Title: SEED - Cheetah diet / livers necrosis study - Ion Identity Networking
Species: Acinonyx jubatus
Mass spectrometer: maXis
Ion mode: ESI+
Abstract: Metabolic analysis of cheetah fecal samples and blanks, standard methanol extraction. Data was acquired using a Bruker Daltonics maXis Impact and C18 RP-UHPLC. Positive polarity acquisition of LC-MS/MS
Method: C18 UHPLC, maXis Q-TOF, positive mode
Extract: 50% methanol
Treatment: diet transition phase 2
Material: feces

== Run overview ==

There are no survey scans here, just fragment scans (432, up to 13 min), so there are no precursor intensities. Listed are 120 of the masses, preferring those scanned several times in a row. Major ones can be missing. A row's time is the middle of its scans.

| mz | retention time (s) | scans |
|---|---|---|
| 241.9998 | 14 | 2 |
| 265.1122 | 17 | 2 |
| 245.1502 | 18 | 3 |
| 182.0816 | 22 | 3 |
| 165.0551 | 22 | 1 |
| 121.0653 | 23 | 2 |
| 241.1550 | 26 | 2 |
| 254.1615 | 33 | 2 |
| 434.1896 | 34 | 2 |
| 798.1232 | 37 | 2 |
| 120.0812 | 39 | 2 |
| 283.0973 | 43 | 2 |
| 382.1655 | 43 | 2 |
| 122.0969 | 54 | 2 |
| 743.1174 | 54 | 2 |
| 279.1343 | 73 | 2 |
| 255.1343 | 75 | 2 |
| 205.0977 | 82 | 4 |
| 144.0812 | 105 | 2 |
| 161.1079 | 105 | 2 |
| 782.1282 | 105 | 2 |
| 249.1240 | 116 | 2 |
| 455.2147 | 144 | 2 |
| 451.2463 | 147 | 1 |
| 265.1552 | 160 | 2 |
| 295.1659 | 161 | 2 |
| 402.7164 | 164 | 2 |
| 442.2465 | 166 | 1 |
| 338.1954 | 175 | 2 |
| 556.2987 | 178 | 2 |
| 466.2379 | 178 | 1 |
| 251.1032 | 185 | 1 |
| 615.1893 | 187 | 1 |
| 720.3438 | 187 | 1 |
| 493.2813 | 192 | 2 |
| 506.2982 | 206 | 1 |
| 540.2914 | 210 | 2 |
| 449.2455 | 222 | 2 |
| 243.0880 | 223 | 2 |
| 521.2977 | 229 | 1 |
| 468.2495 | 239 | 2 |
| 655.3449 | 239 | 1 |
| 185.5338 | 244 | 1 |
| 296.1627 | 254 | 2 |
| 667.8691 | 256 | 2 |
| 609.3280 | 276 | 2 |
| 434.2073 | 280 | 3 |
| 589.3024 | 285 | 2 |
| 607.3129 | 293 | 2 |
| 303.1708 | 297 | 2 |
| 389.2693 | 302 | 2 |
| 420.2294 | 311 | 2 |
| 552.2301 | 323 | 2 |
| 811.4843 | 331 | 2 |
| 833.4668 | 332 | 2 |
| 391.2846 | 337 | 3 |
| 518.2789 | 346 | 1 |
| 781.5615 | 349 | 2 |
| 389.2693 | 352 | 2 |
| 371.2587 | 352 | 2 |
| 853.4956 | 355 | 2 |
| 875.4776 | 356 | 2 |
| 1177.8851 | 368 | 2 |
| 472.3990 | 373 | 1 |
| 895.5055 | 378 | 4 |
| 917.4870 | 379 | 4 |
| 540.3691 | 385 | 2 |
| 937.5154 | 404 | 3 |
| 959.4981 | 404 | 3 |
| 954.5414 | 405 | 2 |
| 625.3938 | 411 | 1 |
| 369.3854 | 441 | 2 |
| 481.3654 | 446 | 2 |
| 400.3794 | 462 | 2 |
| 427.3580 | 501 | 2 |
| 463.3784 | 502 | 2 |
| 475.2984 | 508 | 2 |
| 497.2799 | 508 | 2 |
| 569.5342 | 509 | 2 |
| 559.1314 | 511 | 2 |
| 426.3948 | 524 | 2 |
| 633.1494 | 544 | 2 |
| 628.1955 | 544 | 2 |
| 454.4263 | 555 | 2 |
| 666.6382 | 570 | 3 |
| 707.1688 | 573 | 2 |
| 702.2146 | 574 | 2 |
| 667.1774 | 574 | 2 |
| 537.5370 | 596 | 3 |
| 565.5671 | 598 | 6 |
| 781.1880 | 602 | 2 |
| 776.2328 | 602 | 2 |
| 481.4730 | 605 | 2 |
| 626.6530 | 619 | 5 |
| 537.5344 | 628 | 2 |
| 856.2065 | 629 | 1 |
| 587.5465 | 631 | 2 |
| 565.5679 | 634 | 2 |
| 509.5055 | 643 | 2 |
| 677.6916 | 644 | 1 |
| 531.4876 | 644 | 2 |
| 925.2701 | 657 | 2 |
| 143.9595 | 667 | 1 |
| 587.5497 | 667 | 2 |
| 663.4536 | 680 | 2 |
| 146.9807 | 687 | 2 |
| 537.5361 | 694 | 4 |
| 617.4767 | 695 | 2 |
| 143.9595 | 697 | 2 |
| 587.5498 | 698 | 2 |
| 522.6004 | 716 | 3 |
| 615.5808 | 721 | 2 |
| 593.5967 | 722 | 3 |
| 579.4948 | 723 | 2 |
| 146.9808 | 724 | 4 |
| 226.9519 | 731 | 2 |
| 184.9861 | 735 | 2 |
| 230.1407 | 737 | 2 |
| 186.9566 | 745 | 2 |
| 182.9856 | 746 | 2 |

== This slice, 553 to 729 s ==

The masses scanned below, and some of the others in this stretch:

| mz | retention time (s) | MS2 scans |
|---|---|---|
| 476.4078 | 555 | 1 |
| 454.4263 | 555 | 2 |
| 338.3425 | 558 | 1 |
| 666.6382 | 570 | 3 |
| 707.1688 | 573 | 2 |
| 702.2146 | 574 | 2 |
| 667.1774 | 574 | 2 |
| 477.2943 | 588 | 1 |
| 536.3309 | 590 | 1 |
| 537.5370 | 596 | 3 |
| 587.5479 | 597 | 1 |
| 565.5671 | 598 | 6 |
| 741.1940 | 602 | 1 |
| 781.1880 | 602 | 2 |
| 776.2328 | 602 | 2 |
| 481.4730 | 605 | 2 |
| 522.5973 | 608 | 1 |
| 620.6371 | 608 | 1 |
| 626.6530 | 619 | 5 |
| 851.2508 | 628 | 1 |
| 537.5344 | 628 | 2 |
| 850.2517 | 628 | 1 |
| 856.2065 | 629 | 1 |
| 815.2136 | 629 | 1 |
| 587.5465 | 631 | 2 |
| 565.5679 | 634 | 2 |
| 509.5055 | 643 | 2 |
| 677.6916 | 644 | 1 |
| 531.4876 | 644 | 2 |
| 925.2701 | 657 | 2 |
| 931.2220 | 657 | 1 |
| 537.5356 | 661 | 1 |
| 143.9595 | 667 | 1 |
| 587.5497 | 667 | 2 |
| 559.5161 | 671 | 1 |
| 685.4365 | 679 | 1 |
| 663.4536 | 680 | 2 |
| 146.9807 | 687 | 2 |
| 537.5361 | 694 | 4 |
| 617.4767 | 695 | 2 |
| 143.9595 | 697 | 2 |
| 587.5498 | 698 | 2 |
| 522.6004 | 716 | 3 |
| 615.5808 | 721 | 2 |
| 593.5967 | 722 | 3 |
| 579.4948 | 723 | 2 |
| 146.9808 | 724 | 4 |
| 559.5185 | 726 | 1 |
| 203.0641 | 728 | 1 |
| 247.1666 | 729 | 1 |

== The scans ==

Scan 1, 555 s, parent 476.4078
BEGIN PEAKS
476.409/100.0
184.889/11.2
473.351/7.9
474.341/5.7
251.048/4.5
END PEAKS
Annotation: The ion is C28H55NNaO3+. Another ion of the same compound would help confirm this.

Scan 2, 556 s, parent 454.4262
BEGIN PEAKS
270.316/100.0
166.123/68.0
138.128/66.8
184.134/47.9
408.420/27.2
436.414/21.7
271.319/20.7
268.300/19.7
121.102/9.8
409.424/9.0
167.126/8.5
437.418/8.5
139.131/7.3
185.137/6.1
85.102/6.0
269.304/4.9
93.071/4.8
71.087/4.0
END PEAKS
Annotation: [M+H]+ of C28H55NO3; a weak lead is 10-(octadecylamino)-10-oxodecanoic acid, CCCCCCCCCCCCCCCCCCNC(=O)CCCCCCCCC(=O)O or something close to it. Likely class: Fatty Acyls.
Peaks:
85.102: C6H13+
93.071: C7H9+
121.102: C9H13+
138.128: C9H16N+
166.123: C10H16NO+
184.134: C10H18NO2+
268.300: C18H38N+ (C10H18O3 lost)
270.316: C18H40N+ (C10H16O3 lost)
408.420: C27H54NO+ (CH2O2 lost)
436.414: C28H54NO2+ (H2O lost)

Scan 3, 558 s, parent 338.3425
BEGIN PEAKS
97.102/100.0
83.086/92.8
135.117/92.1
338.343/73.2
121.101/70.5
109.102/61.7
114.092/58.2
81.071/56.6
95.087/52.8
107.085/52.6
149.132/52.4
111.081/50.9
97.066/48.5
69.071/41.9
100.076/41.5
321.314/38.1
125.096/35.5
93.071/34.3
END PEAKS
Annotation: C22H44NO+; most likely C22H43NO as [M+H]+. No structure assigned. Likely class: Fatty Acyls.
Peaks:
69.071: C5H9+
81.071: C6H9+
83.086: C6H11+
93.071: C7H9+
95.087: C7H11+
97.066: C6H9O+
97.102: C7H13+
100.076: C5H10NO+
107.085: C8H11+
109.102: C8H13+
111.081: C7H11O+
114.092: C6H12NO+
121.101: C9H13+
125.096: C8H13O+
135.117: C10H15+
149.132: C11H17+
338.343: C22H44NO+ precursor

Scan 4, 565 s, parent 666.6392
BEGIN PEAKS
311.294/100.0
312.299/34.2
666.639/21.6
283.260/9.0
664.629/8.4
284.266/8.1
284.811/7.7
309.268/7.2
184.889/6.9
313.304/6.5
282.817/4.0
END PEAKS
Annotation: Likely siloxane background ion. A better scan would help confirm this.

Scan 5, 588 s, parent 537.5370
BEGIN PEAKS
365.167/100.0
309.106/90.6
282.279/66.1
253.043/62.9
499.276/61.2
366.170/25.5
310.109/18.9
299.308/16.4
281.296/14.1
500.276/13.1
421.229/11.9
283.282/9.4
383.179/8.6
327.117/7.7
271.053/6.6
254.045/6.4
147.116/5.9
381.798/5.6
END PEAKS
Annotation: The ion is C34H69N2O2+. Much of the strong signal is not assigned to this ion.

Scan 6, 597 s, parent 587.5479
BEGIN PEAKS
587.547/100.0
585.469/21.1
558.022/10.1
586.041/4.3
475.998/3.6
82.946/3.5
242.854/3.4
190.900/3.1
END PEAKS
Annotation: The ion is C36H72N2NaO2+. Another ion of the same compound would help confirm this.

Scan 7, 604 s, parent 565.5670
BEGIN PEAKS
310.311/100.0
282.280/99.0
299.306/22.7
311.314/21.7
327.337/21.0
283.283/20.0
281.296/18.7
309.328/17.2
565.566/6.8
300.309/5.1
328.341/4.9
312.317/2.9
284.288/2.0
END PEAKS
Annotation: [M+H]+ of C36H72N2O2; probably N-[2-(hexadecanoylamino)ethyl]octadecanamide, CCCCCCCCCCCCCCCCCC(=O)NCCNC(=O)CCCCCCCCCCCCCCC or a near isomer. Likely class: Fatty Acyls.
Peaks:
281.296: C18H37N2+
282.280: C18H36NO+
299.306: C18H39N2O+
309.328: C20H41N2+
310.311: C20H40NO+
327.337: C20H43N2O+
565.566: C36H73N2O2+ precursor

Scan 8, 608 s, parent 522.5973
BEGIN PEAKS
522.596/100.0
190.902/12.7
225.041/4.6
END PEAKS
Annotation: Best ion formula, uncertain: C36H76N+. A better scan would help confirm this.

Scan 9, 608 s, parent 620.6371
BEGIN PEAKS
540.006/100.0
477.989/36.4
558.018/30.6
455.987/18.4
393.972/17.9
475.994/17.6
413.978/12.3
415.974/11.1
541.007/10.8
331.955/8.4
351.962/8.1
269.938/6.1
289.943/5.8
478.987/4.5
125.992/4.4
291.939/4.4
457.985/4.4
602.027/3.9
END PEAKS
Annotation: Likely inorganic or metal-containing ion.

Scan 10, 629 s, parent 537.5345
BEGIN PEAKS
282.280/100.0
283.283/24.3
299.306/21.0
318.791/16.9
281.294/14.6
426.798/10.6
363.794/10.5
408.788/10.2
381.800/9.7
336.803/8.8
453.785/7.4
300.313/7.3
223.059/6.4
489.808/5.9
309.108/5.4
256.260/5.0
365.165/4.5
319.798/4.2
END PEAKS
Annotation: [M+H]+ of C34H68N2O2; a weak lead is N-[2-(hexadecanoylamino)ethyl]hexadecanamide, CCCCCCCCCCCCCCCC(=O)NCCNC(=O)CCCCCCCCCCCCCCC or something close to it. Likely class: Fatty Acyls.
Peaks:
282.280: C18H36NO+
299.306: C18H39N2O+

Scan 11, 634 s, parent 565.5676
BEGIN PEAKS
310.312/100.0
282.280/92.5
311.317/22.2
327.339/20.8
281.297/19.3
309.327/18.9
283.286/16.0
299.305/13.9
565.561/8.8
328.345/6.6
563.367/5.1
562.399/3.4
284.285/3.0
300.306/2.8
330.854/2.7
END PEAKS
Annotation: [M+H]+ of C36H72N2O2; probably N-[2-(hexadecanoylamino)ethyl]octadecanamide, CCCCCCCCCCCCCCCCCC(=O)NCCNC(=O)CCCCCCCCCCCCCCC or a near isomer. Likely class: Fatty Acyls.
Peaks:
281.297: C18H37N2+
282.280: C18H36NO+
299.305: C18H39N2O+
309.327: C20H41N2+
310.312: C20H40NO+
327.339: C20H43N2O+

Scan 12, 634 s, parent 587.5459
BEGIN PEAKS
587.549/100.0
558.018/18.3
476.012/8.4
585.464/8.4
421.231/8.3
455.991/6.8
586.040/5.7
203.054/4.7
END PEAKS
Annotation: Appears at about the same time as scan 11, and together they fit one molecule, C36H72N2O2, as [M+H]+ there and [M+Na]+ here. So this ion is probably C36H72N2NaO2+.

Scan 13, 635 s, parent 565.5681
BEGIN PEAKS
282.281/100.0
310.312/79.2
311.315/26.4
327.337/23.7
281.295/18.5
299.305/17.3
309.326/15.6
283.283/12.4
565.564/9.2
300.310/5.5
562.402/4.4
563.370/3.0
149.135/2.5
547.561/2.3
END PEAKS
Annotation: [M+H]+ of C36H72N2O2; probably N-[2-(hexadecanoylamino)ethyl]octadecanamide, CCCCCCCCCCCCCCCCCC(=O)NCCNC(=O)CCCCCCCCCCCCCCC or a near isomer. Likely class: Fatty Acyls.
Peaks:
281.295: C18H37N2+
282.281: C18H36NO+
299.305: C18H39N2O+
309.326: C20H41N2+
310.312: C20H40NO+
327.337: C20H43N2O+
565.564: C36H73N2O2+ precursor

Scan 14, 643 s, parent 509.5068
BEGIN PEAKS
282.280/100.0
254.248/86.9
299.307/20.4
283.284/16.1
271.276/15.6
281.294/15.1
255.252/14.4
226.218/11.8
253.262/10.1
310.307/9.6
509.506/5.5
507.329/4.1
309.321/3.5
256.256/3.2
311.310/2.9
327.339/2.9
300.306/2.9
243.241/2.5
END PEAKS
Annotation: [M+H]+ of C32H64N2O2; a weak lead is N-[2-(tetradecanoylamino)ethyl]hexadecanamide, CCCCCCCCCCCCCCCC(=O)NCCNC(=O)CCCCCCCCCCCCC or something close to it.
Peaks:
226.218: C14H28NO+
254.248: C16H32NO+
271.276: C16H35N2O+
282.280: C18H36NO+
299.307: C18H39N2O+
509.506: C32H65N2O2+ precursor

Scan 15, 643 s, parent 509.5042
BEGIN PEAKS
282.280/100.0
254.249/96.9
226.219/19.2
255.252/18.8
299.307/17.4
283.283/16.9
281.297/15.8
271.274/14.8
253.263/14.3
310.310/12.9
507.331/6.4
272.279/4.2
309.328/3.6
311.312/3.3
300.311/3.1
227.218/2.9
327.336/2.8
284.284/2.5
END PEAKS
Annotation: [M+H]+ of C32H64N2O2; a weak lead is N-[2-(tetradecanoylamino)ethyl]hexadecanamide, CCCCCCCCCCCCCCCC(=O)NCCNC(=O)CCCCCCCCCCCCC or something close to it. Likely class: Fatty Acyls.
Peaks:
226.219: C14H28NO+
254.249: C16H32NO+
271.274: C16H35N2O+
281.297: C18H37N2+
282.280: C18H36NO+
299.307: C18H39N2O+
310.310: C20H40NO+ (C12H25NO lost)

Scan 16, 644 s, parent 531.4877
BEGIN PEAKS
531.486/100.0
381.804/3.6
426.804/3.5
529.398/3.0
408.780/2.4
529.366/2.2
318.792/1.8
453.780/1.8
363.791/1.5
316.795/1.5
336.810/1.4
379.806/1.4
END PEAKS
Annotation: Elutes with scan 14, and the two masses fit one molecule, C32H64N2O2, as [M+H]+ there and [M+Na]+ here. The ion is then C32H64N2NaO2+.

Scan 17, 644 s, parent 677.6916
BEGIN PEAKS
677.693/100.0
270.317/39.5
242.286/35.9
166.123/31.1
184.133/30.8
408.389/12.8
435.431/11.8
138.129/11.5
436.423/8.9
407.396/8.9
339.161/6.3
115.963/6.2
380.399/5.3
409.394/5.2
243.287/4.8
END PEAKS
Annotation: Formula candidates: C44H89N2O2+ 0.30. Fragments with one fitting formula: 166.123 C10H16NO+.

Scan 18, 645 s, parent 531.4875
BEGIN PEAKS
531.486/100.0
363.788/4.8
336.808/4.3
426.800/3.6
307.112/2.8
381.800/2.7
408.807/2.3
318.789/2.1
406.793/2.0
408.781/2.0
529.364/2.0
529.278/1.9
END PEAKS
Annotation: Comes out with scan 14, and the two masses fit one molecule, C32H64N2O2, as [M+H]+ there and [M+Na]+ here. So this ion is probably C32H64N2NaO2+.

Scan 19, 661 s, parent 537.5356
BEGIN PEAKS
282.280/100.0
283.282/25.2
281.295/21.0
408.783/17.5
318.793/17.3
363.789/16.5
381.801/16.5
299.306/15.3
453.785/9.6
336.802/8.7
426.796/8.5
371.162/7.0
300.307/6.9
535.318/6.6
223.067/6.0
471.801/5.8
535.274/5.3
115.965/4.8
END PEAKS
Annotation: [M+H]+ of C34H68N2O2; a weak lead is N-[2-(hexadecanoylamino)ethyl]hexadecanamide, CCCCCCCCCCCCCCCC(=O)NCCNC(=O)CCCCCCCCCCCCCCC or something close to it. Likely class: Fatty Acyls.
Peaks:
281.295: C18H37N2+
282.280: C18H36NO+
299.306: C18H39N2O+

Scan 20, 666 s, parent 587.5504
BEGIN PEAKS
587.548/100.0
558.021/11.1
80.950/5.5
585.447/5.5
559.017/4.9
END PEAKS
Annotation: Likely inorganic or metal-containing ion. A better scan would help confirm this.

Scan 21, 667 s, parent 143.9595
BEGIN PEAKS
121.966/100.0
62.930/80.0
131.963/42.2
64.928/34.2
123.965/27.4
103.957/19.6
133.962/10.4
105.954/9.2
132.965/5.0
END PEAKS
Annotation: Likely inorganic or metal-containing ion.

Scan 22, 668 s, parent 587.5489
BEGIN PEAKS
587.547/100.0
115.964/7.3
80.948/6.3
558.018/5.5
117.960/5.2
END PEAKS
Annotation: Likely inorganic or metal-containing ion.

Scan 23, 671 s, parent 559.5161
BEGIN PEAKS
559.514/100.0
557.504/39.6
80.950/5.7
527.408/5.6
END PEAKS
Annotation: Likely inorganic or metal-containing ion. A better scan would help confirm this.

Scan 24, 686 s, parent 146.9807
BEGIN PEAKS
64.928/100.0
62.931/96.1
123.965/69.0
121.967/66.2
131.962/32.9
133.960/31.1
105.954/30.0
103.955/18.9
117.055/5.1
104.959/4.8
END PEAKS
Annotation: Likely inorganic or metal-containing ion.

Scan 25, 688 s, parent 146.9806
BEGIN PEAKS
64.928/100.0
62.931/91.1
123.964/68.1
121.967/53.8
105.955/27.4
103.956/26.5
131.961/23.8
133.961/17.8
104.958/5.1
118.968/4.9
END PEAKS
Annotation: Likely inorganic or metal-containing ion.

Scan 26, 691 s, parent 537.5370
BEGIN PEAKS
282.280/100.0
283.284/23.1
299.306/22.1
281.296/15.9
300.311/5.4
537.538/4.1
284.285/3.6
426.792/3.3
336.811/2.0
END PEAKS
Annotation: [M+H]+ of C34H68N2O2; a weak lead is N-[2-(hexadecanoylamino)ethyl]hexadecanamide, CCCCCCCCCCCCCCCC(=O)NCCNC(=O)CCCCCCCCCCCCCCC or something close to it. A better scan would help confirm this.
Peaks:
281.296: C18H37N2+
282.280: C18H36NO+
299.306: C18H39N2O+
537.538: C34H69N2O2+ precursor

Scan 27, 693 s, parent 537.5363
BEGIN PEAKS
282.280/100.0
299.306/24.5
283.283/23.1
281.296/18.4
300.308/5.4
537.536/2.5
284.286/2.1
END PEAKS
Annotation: [M+H]+ of C34H68N2O2; a weak lead is N-[2-(hexadecanoylamino)ethyl]hexadecanamide, CCCCCCCCCCCCCCCC(=O)NCCNC(=O)CCCCCCCCCCCCCCC or something close to it. Likely class: Fatty Acyls.
Peaks:
281.296: C18H37N2+
282.280: C18H36NO+
299.306: C18H39N2O+
537.536: C34H69N2O2+ precursor

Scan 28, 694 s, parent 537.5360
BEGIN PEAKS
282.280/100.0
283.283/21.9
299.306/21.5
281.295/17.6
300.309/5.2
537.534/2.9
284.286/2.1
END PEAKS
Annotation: [M+H]+ of C34H68N2O2; a weak lead is N-[2-(hexadecanoylamino)ethyl]hexadecanamide, CCCCCCCCCCCCCCCC(=O)NCCNC(=O)CCCCCCCCCCCCCCC or something close to it. Likely class: Fatty Acyls.
Peaks:
281.295: C18H37N2+
282.280: C18H36NO+
299.306: C18H39N2O+
537.534: C34H69N2O2+ precursor

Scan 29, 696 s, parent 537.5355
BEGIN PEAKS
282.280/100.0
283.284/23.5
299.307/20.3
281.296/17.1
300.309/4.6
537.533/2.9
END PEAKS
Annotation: [M+H]+ of C34H68N2O2; a weak lead is N-[2-(hexadecanoylamino)ethyl]hexadecanamide, CCCCCCCCCCCCCCCC(=O)NCCNC(=O)CCCCCCCCCCCCCCC or something close to it.
Peaks:
281.296: C18H37N2+
282.280: C18H36NO+
299.307: C18H39N2O+
537.533: C34H69N2O2+ precursor

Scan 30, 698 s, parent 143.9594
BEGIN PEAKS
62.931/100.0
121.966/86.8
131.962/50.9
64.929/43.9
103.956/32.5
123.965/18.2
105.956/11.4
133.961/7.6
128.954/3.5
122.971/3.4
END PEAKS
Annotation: Likely inorganic or metal-containing ion.

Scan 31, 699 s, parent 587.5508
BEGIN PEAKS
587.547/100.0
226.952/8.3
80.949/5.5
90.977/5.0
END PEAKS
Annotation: Likely inorganic or metal-containing ion.

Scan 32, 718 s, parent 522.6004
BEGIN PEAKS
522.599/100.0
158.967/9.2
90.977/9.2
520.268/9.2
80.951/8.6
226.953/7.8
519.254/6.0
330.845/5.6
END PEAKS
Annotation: Likely inorganic or metal-containing ion.

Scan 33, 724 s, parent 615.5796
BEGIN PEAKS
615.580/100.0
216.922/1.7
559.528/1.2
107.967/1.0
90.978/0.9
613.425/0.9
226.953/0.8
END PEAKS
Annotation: The ion is C38H76N2NaO2+. Another ion of the same compound would help confirm this.

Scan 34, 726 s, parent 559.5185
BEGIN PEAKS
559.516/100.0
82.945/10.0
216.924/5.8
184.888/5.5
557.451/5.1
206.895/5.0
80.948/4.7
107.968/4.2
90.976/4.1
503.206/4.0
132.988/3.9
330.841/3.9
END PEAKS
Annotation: Likely inorganic or metal-containing ion.

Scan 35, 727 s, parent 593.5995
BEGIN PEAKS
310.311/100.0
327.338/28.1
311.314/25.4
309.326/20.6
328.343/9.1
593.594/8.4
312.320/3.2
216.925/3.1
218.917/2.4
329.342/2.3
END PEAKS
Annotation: [M+H]+ of C38H76N2O2; probably CCCCCCCCCCCCCCCCCC(=O)NCCNC(=O)CCCCCCCCCCCCCCCCC or a near isomer.
Peaks:
309.326: C20H41N2+
310.311: C20H40NO+
327.338: C20H43N2O+
593.594: C38H77N2O2+ precursor

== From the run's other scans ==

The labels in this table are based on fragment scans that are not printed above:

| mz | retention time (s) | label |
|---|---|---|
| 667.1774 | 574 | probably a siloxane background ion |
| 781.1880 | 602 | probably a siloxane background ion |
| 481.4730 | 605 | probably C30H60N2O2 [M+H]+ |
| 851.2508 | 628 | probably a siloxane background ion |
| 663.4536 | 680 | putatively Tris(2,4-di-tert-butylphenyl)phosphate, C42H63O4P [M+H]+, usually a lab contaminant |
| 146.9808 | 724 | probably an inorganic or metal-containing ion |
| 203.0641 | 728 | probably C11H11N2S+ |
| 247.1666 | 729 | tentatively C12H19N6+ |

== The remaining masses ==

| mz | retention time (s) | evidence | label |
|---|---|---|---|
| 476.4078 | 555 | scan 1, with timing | probably [M+Na]+ of the molecule that gives 454.4263 (tentatively 10-(octadecylamino)-10-oxodecanoic acid or an isomer), usually a lab contaminant |
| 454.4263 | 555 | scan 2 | tentatively 10-(octadecylamino)-10-oxodecanoic acid or an isomer, C28H55NO3 [M+H]+, usually a lab contaminant |
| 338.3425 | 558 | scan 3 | probably C22H43NO [M+H]+ |
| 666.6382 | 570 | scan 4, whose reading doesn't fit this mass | unassigned |
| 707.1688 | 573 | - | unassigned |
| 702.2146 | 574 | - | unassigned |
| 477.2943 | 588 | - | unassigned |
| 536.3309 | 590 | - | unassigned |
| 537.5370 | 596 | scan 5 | probably C34H69N2O2+ (the spectrum may be mixed) |
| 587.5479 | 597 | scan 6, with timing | probably [M+Na]+ of the molecule that gives 565.5671 (likely N-[2-(hexadecanoylamino)ethyl]octadecanamide or an isomer), usually a lab contaminant |
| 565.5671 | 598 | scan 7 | likely N-[2-(hexadecanoylamino)ethyl]octadecanamide or an isomer, C36H72N2O2 [M+H]+, usually a lab contaminant |
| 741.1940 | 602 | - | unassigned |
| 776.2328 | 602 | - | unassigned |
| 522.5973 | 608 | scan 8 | tentatively C36H76N+ |
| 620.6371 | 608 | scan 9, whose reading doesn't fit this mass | unassigned |
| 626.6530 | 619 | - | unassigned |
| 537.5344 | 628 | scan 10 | tentatively N-[2-(hexadecanoylamino)ethyl]hexadecanamide or an isomer, C34H68N2O2 [M+H]+, usually a lab contaminant |
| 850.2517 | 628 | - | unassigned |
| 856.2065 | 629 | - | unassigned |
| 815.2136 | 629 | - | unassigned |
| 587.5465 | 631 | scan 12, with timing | probably [M+Na]+ of the molecule that gives 565.5679 (likely N-[2-(hexadecanoylamino)ethyl]octadecanamide or an isomer), usually a lab contaminant |
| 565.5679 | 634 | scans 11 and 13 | likely N-[2-(hexadecanoylamino)ethyl]octadecanamide or an isomer, C36H72N2O2 [M+H]+, usually a lab contaminant |
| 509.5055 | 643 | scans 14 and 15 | tentatively N-[2-(tetradecanoylamino)ethyl]hexadecanamide or an isomer, C32H64N2O2 [M+H]+, usually a lab contaminant |
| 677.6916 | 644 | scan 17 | unassigned |
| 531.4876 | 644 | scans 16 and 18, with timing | probably [M+Na]+ of the molecule that gives 509.5055 (C32H64N2O2), usually a lab contaminant |
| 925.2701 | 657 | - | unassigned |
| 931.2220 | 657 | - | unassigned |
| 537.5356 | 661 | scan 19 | tentatively N-[2-(hexadecanoylamino)ethyl]hexadecanamide or an isomer, C34H68N2O2 [M+H]+, usually a lab contaminant |
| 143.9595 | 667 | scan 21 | probably an inorganic or metal-containing ion |
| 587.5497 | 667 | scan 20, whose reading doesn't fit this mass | unassigned |
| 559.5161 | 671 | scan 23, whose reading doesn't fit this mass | unassigned |
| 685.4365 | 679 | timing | probably [M+Na]+ of the molecule that gives 663.4536 (putatively Tris(2,4-di-tert-butylphenyl)phosphate), usually a lab contaminant |
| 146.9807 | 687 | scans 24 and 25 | probably an inorganic or metal-containing ion |
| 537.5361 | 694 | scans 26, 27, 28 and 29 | tentatively N-[2-(hexadecanoylamino)ethyl]hexadecanamide or an isomer, C34H68N2O2 [M+H]+, usually a lab contaminant |
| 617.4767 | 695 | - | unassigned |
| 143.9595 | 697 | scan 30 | probably an inorganic or metal-containing ion |
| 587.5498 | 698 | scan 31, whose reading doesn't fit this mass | unassigned |
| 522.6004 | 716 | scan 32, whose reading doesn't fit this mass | unassigned |
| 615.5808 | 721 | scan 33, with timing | probably [M+Na]+ of the molecule that gives 593.5967 (C38H76N2O2), usually a lab contaminant |
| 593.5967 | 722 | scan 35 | likely CCCCCCCCCCCCCCCCCC(=O)NCCNC(=O)CCCCCCCCCCCCCCCCC or an isomer, C38H76N2O2 [M+H]+, usually a lab contaminant |
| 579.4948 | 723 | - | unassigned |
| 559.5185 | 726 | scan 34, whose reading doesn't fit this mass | unassigned |

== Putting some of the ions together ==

- At 555 s, 2 masses probably come from one molecule, tentatively 10-(octadecylamino)-10-oxodecanoic acid or an isomer (C28H55NO3), usually a lab contaminant: 454.4263 [M+H]+ and 476.4078 [M+Na]+.
- At 598 s, 2 masses probably come from one molecule, likely N-[2-(hexadecanoylamino)ethyl]octadecanamide or an isomer (C36H72N2O2), usually a lab contaminant: 565.5671 [M+H]+ and 587.5479 [M+Na]+.
- At 634 s, 2 masses probably come from one molecule, likely N-[2-(hexadecanoylamino)ethyl]octadecanamide or an isomer (C36H72N2O2), usually a lab contaminant: 565.5679 [M+H]+ and 587.5465 [M+Na]+.
- At 643 s, 2 masses probably come from one molecule, tentatively N-[2-(tetradecanoylamino)ethyl]hexadecanamide or an isomer (C32H64N2O2), usually a lab contaminant: 509.5055 [M+H]+ and 531.4876 [M+Na]+.
- At 680 s, 2 masses probably come from one molecule, putatively Tris(2,4-di-tert-butylphenyl)phosphate (C42H63O4P), usually a lab contaminant: 663.4536 [M+H]+ and 685.4365 [M+Na]+.
- At 722 s, 2 masses probably come from one molecule, likely CCCCCCCCCCCCCCCCCC(=O)NCCNC(=O)CCCCCCCCCCCCCCCCC or an isomer (C38H76N2O2), usually a lab contaminant: 593.5967 [M+H]+ and 615.5808 [M+Na]+.